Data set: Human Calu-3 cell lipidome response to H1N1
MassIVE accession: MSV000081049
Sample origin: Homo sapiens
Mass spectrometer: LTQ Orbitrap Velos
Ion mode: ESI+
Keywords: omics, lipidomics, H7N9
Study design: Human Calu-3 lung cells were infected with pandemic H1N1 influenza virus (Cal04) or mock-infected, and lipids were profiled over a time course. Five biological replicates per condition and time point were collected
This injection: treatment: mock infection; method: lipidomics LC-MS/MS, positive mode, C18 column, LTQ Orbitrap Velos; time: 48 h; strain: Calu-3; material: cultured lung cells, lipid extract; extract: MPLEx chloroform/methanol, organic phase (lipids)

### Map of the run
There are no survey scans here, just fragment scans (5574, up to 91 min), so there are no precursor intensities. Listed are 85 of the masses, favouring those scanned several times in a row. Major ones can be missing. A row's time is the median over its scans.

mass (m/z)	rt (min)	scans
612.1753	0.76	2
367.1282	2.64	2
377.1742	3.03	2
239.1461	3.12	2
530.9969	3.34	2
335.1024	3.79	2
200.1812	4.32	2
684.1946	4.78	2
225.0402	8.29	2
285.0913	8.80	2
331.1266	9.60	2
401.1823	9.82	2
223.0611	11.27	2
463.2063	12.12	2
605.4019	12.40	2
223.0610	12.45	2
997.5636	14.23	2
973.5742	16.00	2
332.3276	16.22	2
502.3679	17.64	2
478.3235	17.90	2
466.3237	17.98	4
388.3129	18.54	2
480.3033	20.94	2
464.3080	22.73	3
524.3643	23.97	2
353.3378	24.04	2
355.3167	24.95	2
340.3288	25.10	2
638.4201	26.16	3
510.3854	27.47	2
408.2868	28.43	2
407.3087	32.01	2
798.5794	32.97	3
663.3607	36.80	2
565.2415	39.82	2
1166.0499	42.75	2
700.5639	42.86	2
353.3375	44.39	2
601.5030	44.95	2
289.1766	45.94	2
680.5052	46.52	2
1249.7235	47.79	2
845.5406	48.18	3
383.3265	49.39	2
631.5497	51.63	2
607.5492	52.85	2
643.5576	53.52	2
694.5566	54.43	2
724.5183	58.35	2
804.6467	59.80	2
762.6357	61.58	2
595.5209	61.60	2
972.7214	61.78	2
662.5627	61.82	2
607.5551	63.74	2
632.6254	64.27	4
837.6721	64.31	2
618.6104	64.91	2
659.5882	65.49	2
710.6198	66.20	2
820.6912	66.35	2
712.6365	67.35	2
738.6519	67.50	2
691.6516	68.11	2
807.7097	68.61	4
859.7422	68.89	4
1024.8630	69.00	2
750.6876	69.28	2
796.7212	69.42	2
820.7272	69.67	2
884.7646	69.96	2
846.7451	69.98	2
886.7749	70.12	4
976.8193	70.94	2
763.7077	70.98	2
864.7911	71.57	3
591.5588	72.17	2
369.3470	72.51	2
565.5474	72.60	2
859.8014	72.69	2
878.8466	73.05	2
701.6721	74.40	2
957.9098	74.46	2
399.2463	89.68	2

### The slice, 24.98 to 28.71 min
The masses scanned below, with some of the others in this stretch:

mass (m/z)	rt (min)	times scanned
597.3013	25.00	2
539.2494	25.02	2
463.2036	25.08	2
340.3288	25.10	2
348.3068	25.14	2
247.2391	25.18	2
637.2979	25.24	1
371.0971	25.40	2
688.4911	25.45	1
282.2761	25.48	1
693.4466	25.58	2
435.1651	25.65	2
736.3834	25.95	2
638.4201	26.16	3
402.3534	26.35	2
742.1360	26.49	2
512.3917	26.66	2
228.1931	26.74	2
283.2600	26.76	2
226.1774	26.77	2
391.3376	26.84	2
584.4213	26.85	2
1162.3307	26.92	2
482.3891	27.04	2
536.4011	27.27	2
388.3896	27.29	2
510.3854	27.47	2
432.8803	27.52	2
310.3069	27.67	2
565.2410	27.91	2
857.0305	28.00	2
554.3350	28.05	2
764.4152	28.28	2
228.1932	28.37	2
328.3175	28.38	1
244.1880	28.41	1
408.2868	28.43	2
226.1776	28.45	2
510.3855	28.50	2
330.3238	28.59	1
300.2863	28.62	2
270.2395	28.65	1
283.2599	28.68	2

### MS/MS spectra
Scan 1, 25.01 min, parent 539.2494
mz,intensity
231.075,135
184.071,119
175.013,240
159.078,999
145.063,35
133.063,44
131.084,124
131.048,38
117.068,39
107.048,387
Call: Siponimod, CCc1cc(C(C)=NOCc2ccc(C3CCCCC3)c(C(F)(F)F)c2)ccc1CN1CC(C(=O)O)C1; C29H35F3N2O3, [M+Na]+. No standard was run. Class: Benzene and substituted derivatives. This scan alone may not settle the call.
Ranked candidates for C29H35F3N2O3 [M+Na]+:
Siponimod, CCc1cc(C(C)=NOCc2ccc(C3CCCCC3)c(C(F)(F)F)c2)ccc1CN1CC(C(=O)O)C1, p=92%
not listed, p=8%
Assigned peaks:
133.063 C7H10NaO+

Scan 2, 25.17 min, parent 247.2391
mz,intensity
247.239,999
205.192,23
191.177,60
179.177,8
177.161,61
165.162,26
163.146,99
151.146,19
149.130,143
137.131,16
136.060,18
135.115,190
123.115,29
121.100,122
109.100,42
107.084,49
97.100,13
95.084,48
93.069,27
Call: Ion formula probably C16H32Na+. This ion alone may not settle the call.

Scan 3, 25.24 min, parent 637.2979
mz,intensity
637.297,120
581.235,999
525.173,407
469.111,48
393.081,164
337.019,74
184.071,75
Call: Neutral losses: C4H8 to 581.235. Formula candidates: C34H46NaO10+ 0.40.

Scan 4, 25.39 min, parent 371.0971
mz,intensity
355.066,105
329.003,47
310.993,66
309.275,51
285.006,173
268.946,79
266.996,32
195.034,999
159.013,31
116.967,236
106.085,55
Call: Formula candidates: C15H19F3KN2O3+ 0.99. Top candidate: [M+K]+ of C15H19F3N2O3.

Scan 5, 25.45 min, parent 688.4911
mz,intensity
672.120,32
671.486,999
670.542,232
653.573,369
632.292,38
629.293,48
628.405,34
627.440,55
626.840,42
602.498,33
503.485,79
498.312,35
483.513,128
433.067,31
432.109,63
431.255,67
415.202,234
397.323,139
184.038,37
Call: Ion formula probably C37H71NO8P+.
Assigned peaks:
671.486 C37H70NO7P+•
627.440 C35H64O7P+
503.485 C34H63O2+
483.513 C32H67O2+
431.255 C22H40O6P+

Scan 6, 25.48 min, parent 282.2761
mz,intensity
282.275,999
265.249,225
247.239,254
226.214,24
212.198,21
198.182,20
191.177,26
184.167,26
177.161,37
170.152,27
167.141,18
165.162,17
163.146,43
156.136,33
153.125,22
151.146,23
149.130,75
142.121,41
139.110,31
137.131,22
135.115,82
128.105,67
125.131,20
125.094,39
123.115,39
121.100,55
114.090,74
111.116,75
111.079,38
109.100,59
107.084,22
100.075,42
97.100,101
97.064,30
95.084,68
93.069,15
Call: Neutral losses: NH3 to 265.249, H2O + NH3 to 247.239.

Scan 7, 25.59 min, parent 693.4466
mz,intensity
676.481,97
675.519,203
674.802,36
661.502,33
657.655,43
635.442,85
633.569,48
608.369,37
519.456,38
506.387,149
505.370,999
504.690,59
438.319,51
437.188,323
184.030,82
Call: Ion formula probably C37H67NaO8P+. This ion alone may not settle the call.
Assigned peaks:
505.370 C34H49O3+

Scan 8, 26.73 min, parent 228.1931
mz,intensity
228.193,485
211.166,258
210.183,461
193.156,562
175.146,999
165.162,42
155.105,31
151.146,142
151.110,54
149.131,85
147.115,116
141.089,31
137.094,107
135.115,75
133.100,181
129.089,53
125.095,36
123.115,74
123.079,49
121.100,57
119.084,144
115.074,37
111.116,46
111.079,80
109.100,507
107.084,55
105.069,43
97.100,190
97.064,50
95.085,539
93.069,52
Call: Neutral losses: NH3 to 211.166, H2O to 210.183, H2O + NH3 to 193.156.

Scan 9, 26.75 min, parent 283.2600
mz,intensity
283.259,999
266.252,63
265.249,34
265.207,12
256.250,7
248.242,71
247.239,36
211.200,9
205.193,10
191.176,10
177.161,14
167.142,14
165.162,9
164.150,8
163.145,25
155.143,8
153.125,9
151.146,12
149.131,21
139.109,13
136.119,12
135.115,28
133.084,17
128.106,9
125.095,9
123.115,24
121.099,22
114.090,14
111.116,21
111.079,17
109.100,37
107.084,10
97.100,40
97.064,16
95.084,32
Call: Neutral losses: H2O to 265.249, 2 H2O to 247.239.

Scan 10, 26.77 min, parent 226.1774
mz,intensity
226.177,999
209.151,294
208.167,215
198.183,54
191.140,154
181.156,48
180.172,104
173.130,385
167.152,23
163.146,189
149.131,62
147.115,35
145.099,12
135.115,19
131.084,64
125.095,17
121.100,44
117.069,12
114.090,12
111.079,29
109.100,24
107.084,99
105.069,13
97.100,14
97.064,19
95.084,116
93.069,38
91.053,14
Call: Neutral losses: NH3 to 209.151, H2O to 208.167, H2O + NH3 to 191.140, CH2O2 to 180.172.

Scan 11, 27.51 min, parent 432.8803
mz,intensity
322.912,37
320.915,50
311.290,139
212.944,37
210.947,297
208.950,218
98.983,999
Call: Reads as inorganic or metal-containing ion.

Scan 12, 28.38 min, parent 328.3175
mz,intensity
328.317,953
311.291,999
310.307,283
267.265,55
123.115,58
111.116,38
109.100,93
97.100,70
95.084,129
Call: Neutral losses: NH3 to 311.291, H2O to 310.307.

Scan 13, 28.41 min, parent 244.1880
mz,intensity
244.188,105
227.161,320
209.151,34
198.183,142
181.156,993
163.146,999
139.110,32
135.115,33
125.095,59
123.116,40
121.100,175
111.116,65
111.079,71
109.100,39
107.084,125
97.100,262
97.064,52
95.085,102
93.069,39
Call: Neutral losses: NH3 to 227.161, CH2O2 to 198.183.

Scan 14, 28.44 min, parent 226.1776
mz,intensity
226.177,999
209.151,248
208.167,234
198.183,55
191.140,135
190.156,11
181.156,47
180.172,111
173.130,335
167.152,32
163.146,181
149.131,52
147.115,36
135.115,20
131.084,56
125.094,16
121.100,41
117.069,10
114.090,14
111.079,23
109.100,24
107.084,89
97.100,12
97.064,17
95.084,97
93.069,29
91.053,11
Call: Neutral losses: NH3 to 209.151, H2O to 208.167, H2O + NH3 to 191.140, CH2O2 to 180.172. Formula candidates: C11H25NNaO2+ 0.19.

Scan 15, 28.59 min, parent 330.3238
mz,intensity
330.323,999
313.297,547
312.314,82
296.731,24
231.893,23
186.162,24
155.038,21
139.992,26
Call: Neutral losses: NH3 to 313.297, H2O to 312.314.

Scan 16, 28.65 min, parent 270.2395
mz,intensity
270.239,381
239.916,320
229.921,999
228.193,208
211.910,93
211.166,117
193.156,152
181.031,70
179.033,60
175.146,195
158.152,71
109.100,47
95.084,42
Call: Neutral losses: C3H6 to 228.193, C3H9N to 211.166.

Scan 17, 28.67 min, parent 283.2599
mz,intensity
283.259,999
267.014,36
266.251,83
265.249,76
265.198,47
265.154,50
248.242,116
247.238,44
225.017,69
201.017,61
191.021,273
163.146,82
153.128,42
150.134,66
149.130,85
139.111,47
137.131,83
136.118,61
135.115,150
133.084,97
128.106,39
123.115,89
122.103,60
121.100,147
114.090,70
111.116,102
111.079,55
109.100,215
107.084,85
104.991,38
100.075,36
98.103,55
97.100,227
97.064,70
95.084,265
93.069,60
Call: Neutral losses: H2O to 265.249, 2 H2O to 247.238.

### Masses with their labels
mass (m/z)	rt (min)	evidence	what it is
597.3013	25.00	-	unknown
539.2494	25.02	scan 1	likely Siponimod, C29H35F3N2O3 [M+Na]+
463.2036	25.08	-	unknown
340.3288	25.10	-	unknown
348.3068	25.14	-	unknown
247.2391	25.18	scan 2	tentatively C16H32Na+
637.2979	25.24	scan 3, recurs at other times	unknown (perhaps background, or a peak's tail)
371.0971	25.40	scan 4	unknown
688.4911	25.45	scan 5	tentatively C37H71NO8P+
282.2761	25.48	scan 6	unknown
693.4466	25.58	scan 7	tentatively C37H67NaO8P+
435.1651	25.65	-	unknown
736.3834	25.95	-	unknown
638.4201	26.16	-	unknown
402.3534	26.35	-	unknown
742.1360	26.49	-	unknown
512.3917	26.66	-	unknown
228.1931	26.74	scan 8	unknown
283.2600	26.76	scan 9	unknown
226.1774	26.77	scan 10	unknown
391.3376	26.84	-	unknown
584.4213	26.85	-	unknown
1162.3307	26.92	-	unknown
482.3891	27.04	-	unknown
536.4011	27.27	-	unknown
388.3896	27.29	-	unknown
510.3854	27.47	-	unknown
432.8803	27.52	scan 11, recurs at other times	probably an inorganic or metal-containing ion (perhaps background, or a peak's tail)
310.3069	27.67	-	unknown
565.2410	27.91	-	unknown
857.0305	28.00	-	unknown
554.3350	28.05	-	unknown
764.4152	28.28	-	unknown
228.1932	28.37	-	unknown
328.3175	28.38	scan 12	unknown
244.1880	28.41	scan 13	unknown
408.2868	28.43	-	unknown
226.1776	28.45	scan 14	unknown
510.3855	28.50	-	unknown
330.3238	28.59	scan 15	unknown
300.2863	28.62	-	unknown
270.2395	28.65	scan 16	unknown
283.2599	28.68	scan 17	unknown